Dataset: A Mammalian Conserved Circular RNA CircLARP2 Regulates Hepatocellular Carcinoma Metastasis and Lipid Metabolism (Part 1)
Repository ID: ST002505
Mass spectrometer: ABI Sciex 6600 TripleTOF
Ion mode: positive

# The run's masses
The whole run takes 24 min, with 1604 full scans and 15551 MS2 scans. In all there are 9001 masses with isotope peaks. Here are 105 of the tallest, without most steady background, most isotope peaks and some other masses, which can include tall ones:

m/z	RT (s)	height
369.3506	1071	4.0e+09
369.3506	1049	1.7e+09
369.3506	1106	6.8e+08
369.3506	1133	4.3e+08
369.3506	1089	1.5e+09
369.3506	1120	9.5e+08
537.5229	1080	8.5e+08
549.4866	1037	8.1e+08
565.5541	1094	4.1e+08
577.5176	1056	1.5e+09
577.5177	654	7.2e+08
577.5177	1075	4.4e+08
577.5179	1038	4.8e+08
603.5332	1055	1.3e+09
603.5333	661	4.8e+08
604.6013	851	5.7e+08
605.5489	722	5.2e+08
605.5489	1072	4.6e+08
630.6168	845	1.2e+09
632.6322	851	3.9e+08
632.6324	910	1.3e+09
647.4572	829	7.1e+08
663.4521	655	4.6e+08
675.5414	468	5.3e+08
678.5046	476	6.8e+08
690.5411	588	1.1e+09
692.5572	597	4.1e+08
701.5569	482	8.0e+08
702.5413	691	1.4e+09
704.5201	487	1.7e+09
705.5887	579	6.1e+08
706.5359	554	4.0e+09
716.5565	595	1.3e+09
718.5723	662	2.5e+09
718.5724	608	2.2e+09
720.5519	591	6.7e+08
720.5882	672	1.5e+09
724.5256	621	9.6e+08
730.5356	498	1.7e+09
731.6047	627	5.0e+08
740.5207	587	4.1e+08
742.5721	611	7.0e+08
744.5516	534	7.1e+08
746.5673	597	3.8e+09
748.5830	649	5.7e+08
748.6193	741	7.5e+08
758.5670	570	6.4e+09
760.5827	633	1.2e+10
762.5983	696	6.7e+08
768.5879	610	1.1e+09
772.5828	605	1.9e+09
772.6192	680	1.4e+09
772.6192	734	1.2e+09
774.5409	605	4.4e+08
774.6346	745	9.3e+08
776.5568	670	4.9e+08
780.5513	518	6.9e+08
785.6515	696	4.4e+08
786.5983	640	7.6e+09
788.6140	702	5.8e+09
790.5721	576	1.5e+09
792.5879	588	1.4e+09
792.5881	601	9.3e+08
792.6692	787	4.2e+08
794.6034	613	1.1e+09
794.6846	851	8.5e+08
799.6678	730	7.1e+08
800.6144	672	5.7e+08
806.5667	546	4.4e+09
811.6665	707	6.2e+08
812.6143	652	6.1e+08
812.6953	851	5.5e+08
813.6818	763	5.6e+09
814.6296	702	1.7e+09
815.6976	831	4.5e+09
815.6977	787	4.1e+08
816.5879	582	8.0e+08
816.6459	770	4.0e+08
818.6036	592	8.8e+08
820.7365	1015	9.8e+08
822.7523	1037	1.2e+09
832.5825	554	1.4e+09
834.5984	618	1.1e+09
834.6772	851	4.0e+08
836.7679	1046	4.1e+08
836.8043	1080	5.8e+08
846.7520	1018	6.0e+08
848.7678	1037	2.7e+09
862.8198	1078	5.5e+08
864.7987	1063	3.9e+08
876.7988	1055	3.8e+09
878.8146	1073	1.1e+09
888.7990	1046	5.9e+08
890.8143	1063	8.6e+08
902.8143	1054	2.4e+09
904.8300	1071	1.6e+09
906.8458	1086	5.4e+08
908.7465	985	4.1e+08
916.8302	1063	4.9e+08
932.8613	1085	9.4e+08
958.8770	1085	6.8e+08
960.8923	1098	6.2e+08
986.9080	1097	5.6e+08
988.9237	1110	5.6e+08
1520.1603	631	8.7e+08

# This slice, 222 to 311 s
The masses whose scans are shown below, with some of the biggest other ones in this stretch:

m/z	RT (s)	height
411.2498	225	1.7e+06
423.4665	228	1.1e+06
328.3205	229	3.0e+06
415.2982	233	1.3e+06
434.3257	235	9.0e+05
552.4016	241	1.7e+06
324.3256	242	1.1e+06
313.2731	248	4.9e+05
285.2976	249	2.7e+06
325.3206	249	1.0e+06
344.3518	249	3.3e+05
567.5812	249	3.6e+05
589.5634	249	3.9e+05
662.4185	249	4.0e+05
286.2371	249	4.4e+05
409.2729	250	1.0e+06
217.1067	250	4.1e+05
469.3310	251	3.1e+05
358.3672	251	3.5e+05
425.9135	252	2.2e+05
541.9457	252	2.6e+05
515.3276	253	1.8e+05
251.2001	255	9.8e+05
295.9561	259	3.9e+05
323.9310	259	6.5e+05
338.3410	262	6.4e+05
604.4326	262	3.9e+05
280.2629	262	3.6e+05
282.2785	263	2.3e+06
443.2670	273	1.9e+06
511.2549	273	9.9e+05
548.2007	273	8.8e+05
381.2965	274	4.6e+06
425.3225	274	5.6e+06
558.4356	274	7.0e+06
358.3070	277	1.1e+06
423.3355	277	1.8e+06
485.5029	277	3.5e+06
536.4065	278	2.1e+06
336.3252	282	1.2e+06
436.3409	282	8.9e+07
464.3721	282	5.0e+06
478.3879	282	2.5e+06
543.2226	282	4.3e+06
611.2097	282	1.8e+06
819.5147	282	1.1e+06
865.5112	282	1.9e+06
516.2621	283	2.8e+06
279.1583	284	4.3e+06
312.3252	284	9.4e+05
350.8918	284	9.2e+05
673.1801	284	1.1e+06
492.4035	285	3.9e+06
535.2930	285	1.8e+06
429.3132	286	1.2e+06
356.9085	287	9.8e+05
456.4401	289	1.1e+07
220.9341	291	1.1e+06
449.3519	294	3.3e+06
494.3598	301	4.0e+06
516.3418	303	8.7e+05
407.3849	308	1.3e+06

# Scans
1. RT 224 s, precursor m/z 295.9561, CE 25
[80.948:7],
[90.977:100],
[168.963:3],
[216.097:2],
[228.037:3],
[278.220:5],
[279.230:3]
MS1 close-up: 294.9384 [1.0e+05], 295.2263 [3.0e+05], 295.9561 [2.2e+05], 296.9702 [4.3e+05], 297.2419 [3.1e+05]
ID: Likely inorganic or metal-containing ion.

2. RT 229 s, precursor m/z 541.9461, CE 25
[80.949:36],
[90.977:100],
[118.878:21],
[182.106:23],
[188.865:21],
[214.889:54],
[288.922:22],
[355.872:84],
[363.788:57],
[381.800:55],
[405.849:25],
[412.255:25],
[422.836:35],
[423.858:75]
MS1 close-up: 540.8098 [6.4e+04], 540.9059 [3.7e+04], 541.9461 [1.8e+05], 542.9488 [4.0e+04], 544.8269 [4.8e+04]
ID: Likely inorganic or metal-containing ion.

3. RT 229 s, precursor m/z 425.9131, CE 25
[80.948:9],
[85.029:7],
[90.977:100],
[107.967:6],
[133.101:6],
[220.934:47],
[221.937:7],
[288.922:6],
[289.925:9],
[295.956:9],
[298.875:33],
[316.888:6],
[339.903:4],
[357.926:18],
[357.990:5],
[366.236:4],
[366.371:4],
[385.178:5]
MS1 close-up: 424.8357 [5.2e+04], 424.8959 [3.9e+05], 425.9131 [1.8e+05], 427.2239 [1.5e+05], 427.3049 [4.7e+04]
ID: Likely inorganic or metal-containing ion.

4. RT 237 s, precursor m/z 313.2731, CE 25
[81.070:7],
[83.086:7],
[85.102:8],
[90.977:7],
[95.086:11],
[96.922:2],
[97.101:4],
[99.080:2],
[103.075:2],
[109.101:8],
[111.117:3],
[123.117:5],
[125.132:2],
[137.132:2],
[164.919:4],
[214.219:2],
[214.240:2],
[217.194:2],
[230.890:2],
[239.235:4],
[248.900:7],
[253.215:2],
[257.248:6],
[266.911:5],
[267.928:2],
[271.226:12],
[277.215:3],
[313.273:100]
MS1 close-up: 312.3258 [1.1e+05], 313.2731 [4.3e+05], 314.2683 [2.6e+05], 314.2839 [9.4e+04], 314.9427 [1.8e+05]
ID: The ion is C19H37O3+.
Peak formulas, by exact mass:
m/z 313.273 C19H37O3+ precursor
m/z 257.248 C16H33O2+ (loss of C3H4O)
m/z 137.132 C10H17+
m/z 125.132 C9H17+
m/z 123.117 C9H15+
m/z 111.117 C8H15+
m/z 109.101 C8H13+
m/z 103.075 C5H11O2+
m/z 99.080 C6H11O+
m/z 97.101 C7H13+
m/z 95.086 C7H11+
m/z 85.102 C6H13+
m/z 83.086 C6H11+
m/z 81.070 C6H9+

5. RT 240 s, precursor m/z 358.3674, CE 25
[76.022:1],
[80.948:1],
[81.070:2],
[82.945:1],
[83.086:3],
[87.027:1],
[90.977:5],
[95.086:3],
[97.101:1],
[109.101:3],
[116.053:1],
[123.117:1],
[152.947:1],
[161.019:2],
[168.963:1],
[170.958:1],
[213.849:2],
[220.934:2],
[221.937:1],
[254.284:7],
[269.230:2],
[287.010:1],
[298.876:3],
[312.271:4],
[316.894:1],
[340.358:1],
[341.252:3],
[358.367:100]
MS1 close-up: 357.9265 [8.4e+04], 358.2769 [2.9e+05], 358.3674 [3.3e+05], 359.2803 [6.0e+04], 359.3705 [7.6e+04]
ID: Best ion formula, uncertain: C22H48NO2+. The call may need more than this one scan. The spectrum may be mixed.

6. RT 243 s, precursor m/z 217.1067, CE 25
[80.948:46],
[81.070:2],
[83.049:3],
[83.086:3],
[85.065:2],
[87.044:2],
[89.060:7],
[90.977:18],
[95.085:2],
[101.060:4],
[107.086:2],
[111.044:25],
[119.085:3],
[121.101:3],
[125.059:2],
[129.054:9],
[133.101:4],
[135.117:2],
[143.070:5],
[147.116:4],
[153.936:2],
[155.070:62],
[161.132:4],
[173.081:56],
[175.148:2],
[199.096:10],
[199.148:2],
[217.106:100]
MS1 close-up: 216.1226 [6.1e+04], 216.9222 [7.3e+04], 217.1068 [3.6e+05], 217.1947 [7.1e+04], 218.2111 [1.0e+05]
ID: Likely formula C10H16O5 ([M+H]+, ion C10H17O5+).
Possible structures (probability):
Lactone G (AA-DEG), O=C1CCCCC(=O)OCCOCCO1 as [M+H]+ 29%
bis(2-hydroxyethyl) hexanedioate, O=C(CCCCC(=O)OCCO)OCCO as [M+H-H2O]+ 5%
something else 66%
Peak formulas, by exact mass:
m/z 217.106 C10H17O5+ precursor
m/z 173.081 C8H13O4+ (loss of C2H4O)
m/z 155.070 C8H11O3+ (loss of C2H6O2)
m/z 143.070 C7H11O3+ (loss of C3H6O2)
m/z 129.054 C6H9O3+ (loss of C4H8O2)
m/z 121.101 C9H13+ (loss of CH4O5)
m/z 119.085 C9H11+
m/z 111.044 C6H7O2+
m/z 101.060 C5H9O2+
m/z 89.060 C4H9O2+
m/z 83.086 C6H11+
m/z 83.049 C5H7O+

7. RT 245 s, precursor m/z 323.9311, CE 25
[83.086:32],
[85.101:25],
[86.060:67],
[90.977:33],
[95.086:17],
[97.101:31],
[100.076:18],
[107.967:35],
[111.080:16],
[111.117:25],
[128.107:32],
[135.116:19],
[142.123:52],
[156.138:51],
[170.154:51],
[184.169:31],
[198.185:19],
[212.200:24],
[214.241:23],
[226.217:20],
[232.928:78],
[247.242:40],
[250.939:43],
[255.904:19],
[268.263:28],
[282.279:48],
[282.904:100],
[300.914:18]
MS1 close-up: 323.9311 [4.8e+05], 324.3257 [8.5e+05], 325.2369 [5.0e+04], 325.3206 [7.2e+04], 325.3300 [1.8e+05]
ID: Likely inorganic or metal-containing ion. A better scan would help confirm this. The spectrum may be mixed.

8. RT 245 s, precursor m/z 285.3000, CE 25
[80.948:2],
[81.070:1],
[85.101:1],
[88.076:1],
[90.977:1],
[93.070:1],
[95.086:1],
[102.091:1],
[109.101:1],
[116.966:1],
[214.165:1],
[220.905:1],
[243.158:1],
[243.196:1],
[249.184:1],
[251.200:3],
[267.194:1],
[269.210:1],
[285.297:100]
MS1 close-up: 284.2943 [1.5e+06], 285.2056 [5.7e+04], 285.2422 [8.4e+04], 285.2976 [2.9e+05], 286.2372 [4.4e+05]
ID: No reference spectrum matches. No formula scored well. By mass alone: 85.101 C6H13+, 81.070 C6H9+.

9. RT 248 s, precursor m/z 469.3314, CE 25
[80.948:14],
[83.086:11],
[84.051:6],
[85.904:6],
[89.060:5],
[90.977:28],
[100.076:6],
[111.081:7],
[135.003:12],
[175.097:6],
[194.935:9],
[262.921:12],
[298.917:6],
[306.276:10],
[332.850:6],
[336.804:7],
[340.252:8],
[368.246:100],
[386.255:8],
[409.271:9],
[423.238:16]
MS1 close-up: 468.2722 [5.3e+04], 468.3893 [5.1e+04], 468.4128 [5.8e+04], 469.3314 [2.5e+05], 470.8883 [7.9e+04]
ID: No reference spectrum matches. No formula scored well. By mass alone: 111.081 C7H11O+, 100.076 C5H10NO+, 89.060 C4H9O2+, 83.086 C6H11+.

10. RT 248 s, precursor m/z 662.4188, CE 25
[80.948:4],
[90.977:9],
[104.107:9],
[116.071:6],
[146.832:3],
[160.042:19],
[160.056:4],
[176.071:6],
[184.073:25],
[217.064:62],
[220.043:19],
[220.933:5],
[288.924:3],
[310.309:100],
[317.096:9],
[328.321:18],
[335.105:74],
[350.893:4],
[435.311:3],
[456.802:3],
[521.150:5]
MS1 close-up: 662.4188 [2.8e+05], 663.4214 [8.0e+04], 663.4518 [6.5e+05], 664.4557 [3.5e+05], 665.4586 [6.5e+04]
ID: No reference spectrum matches. No formula scored well. By mass alone: 116.071 C5H10NO2+, 104.107 C5H14NO+.

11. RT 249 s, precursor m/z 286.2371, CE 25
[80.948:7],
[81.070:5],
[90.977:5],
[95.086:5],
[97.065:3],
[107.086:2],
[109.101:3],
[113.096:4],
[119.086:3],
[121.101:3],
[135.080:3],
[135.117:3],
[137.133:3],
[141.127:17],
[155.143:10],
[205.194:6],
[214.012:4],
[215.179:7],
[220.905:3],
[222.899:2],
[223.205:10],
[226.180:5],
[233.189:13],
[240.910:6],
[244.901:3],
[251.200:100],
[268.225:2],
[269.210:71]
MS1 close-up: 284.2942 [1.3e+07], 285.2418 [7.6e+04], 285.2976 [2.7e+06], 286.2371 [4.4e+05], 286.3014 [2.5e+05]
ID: Likely formula C16H28O3 ([M+NH4]+, ion C16H32NO3+).
Peak formulas, by exact mass:
m/z 269.210 C16H29O3+ (loss of NH3)
m/z 251.200 C16H27O2+ (loss of H2O + NH3)
m/z 233.189 C16H25O+ (loss of 2 H2O + NH3)
m/z 226.180 C13H24NO2+ (loss of C3H8O)
m/z 223.205 C15H27O+ (loss of CH5NO2)
m/z 215.179 C16H23+
m/z 205.194 C15H25+
m/z 155.143 C10H19O+
m/z 141.127 C9H17O+
m/z 95.086 C7H11+
m/z 81.070 C6H9+

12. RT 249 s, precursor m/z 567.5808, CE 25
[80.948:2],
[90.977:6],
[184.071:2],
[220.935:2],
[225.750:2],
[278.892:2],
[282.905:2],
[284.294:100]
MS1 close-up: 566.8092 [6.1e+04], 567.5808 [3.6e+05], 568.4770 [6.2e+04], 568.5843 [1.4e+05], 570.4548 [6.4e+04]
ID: The ion is C36H75N2O2+. A better scan would help confirm this.
Peak formulas, by exact mass:
m/z 284.294 C18H38NO+

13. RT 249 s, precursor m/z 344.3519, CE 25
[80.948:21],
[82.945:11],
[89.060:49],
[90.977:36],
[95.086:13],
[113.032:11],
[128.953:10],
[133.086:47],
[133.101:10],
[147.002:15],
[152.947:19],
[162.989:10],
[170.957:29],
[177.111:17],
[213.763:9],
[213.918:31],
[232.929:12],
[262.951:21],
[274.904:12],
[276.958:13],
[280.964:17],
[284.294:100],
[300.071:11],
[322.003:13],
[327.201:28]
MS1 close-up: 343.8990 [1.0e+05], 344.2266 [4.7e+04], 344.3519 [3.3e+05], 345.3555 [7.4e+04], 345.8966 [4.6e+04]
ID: Best ion formula, uncertain: C21H46NO2+. Some main peaks are unassigned, so the spectrum may be mixed.

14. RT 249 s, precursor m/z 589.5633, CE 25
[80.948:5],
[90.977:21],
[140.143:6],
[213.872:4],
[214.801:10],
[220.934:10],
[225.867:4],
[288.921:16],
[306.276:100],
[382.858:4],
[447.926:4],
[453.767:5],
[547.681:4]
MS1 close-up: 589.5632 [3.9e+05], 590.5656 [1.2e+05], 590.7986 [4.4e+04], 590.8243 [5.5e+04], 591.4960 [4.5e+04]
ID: The ion is C36H74N2NaO2+. Another ion of the same compound would help confirm this.

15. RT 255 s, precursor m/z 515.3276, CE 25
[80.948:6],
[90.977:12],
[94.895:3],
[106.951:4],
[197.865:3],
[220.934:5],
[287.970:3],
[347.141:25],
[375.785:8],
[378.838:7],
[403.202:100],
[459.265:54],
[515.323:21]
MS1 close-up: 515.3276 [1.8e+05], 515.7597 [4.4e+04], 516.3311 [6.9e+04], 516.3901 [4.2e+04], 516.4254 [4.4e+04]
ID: Likely formula C31H47O4P ([M+H]+, ion C31H48O4P+).

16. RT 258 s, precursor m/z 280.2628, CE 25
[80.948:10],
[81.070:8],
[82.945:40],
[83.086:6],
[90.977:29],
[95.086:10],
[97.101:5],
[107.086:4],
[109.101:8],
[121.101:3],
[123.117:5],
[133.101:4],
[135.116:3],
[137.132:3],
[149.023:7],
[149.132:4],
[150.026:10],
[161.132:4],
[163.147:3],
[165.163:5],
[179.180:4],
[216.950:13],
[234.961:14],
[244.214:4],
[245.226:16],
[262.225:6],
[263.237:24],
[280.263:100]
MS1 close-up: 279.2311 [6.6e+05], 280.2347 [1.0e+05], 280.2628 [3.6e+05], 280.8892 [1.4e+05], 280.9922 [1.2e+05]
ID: The ion is C18H34NO+. A better scan would help confirm this.

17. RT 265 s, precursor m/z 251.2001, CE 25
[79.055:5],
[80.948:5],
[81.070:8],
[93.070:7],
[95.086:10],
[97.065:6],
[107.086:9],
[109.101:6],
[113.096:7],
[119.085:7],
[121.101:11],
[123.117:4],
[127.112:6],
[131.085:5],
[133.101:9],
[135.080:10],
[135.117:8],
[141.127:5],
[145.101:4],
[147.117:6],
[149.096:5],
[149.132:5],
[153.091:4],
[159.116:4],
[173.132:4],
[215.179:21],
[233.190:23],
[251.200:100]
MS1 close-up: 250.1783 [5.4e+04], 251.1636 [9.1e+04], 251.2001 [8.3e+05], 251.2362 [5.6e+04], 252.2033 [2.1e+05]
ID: The ion is C16H27O2+.
Peak formulas, by exact mass:
m/z 251.200 C16H27O2+ precursor
m/z 233.190 C16H25O+ (loss of H2O)
m/z 215.179 C16H23+ (loss of 2 H2O)
m/z 173.132 C13H17+
m/z 153.091 C9H13O2+ (loss of C7H14)
m/z 149.132 C11H17+
m/z 149.096 C10H13O+
m/z 147.117 C11H15+
m/z 141.127 C9H17O+
m/z 135.117 C10H15+
m/z 135.080 C9H11O+
m/z 133.101 C10H13+
m/z 131.085 C10H11+
m/z 127.112 C8H15O+
m/z 123.117 C9H15+
m/z 121.101 C9H13+
m/z 119.085 C9H11+
m/z 113.096 C7H13O+
m/z 109.101 C8H13+
m/z 107.086 C8H11+
m/z 97.065 C6H9O+
m/z 95.086 C7H11+
m/z 93.070 C7H9+
m/z 81.070 C6H9+
m/z 79.055 C6H7+

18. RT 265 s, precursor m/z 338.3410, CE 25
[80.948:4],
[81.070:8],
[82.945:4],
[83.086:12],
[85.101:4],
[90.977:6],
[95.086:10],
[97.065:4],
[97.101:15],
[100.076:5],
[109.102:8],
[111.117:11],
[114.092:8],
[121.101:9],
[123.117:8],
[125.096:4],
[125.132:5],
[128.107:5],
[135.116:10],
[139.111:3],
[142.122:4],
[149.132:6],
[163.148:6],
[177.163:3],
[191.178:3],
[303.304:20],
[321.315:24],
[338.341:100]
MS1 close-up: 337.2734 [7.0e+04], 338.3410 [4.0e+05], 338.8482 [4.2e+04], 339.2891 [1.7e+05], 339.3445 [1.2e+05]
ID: Likely formula C22H43NO ([M+H]+, ion C22H44NO+). Class: Fatty Acyls.
Peak formulas, by exact mass:
m/z 338.341 C22H44NO+ precursor
m/z 321.315 C22H41O+ (loss of NH3)
m/z 303.304 C22H39+ (loss of H2O + NH3)
m/z 177.163 C13H21+
m/z 163.148 C12H19+
m/z 149.132 C11H17+
m/z 142.122 C8H16NO+
m/z 139.111 C9H15O+
m/z 135.116 C10H15+
m/z 128.107 C7H14NO+
m/z 125.132 C9H17+
m/z 125.096 C8H13O+
m/z 123.117 C9H15+
m/z 121.101 C9H13+
m/z 114.092 C6H12NO+
m/z 111.117 C8H15+
m/z 109.102 C8H13+
m/z 100.076 C5H10NO+
m/z 97.101 C7H13+
m/z 97.065 C6H9O+
m/z 95.086 C7H11+
m/z 85.101 C6H13+
m/z 83.086 C6H11+
m/z 81.070 C6H9+

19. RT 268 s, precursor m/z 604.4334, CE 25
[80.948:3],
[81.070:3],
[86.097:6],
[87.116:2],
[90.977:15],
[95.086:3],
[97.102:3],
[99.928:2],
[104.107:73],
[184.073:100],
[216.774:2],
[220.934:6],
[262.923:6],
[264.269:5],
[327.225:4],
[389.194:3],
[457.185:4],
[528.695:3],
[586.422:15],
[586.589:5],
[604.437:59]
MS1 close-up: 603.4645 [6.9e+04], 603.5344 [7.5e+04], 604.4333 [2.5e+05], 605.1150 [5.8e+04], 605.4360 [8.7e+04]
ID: LPC 24:2, C32H62NO7P, [M+H]+; lysophosphatidylcholine by its class-specific fragments.
Peak formulas, by exact mass:
m/z 604.437 C32H63NO7P+ precursor
m/z 586.422 C32H61NO6P+ (loss of H2O)
m/z 264.269 C18H34N+
m/z 184.073 C5H15NO4P+
m/z 104.107 C5H14NO+
m/z 86.097 C5H12N+

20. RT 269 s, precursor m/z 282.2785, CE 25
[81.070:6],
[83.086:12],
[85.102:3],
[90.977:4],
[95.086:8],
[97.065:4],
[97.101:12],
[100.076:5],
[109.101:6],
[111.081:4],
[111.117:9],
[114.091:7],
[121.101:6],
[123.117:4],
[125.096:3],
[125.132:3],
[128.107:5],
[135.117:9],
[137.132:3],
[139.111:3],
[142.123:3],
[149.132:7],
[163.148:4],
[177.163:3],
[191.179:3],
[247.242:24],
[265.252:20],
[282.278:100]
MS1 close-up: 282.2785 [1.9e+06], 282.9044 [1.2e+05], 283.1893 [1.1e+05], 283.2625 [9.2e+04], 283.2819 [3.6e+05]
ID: The ion is C18H36NO+. Possibly formed in the source.
Peak formulas, by exact mass:
m/z 282.278 C18H36NO+ precursor
m/z 265.252 C18H33O+ (loss of NH3)
m/z 247.242 C18H31+ (loss of H2O + NH3)
m/z 149.132 C11H17+
m/z 142.123 C8H16NO+
m/z 139.111 C9H15O+
m/z 137.132 C10H17+
m/z 135.117 C10H15+
m/z 128.107 C7H14NO+
m/z 125.132 C9H17+
m/z 125.096 C8H13O+
m/z 123.117 C9H15+
m/z 121.101 C9H13+
m/z 114.091 C6H12NO+
m/z 111.117 C8H15+
m/z 111.081 C7H11O+
m/z 109.101 C8H13+
m/z 100.076 C5H10NO+
m/z 97.101 C7H13+
m/z 97.065 C6H9O+
m/z 95.086 C7H11+
m/z 85.102 C6H13+
m/z 83.086 C6H11+
m/z 81.070 C6H9+

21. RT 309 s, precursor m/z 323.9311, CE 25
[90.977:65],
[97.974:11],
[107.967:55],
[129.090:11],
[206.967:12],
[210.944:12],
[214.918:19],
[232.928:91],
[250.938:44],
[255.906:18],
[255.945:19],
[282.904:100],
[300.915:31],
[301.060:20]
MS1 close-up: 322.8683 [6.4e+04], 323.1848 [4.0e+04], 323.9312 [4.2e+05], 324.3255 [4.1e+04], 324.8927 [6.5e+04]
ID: Likely inorganic or metal-containing ion.

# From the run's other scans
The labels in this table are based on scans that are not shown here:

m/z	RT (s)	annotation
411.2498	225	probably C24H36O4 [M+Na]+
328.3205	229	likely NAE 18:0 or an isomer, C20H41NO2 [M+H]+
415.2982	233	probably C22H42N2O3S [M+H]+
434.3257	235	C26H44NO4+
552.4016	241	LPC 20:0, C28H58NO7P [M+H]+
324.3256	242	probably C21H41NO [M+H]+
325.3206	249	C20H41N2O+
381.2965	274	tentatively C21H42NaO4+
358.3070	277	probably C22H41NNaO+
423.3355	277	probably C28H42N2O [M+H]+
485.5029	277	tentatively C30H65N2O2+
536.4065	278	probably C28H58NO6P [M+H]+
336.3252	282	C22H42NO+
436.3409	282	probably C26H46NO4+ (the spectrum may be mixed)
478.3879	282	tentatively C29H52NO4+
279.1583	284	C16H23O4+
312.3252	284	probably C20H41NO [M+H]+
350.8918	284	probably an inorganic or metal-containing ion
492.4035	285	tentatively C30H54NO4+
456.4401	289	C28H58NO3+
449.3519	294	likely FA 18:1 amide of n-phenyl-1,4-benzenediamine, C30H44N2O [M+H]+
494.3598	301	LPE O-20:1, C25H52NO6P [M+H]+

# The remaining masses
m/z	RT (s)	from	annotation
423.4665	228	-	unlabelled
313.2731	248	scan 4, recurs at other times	C19H37O3+ (perhaps background, or a peak's tail)
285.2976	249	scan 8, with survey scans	probably an isotope peak of 284.2942
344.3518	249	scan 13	tentatively C21H46NO2+ (the spectrum may be mixed)
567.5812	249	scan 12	probably C36H75N2O2+
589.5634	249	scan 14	probably C36H74N2NaO2+
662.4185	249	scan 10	unlabelled
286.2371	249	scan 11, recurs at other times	probably C16H28O3 [M+NH4]+ (perhaps background, or a peak's tail)
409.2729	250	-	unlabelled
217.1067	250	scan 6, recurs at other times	probably C10H16O5 [M+H]+ (perhaps background, or a peak's tail)
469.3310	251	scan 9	unlabelled
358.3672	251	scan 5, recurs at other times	tentatively C22H48NO2+ (the spectrum may be mixed) (perhaps background, or a peak's tail)
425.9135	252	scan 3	probably an inorganic or metal-containing ion
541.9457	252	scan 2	probably an inorganic or metal-containing ion
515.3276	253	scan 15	probably C31H47O4P [M+H]+
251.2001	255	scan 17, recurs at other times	C16H27O2+ (perhaps background, or a peak's tail)
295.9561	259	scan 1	probably an inorganic or metal-containing ion
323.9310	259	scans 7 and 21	probably an inorganic or metal-containing ion
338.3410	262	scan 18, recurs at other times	probably C22H43NO [M+H]+ (perhaps background, or a peak's tail)
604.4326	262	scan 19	LPC 24:2, C32H62NO7P [M+H]+
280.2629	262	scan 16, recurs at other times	probably C18H34NO+ (perhaps background, or a peak's tail)
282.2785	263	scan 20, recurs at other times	C18H36NO+ (perhaps background, or a peak's tail)
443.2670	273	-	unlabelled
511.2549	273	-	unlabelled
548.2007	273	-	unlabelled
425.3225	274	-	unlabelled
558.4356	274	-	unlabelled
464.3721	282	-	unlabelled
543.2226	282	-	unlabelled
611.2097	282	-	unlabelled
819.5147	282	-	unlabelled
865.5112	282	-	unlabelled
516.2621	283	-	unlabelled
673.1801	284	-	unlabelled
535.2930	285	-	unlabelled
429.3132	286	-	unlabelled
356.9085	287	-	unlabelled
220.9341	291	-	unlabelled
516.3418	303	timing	probably [M+Na]+ of the molecule that gives 494.3598 (LPE O-20:1)
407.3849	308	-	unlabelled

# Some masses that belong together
- At 301 s, 2 masses probably come from one molecule, LPE O-20:1 (C25H52NO6P): 494.3598 [M+H]+ and 516.3418 [M+Na]+.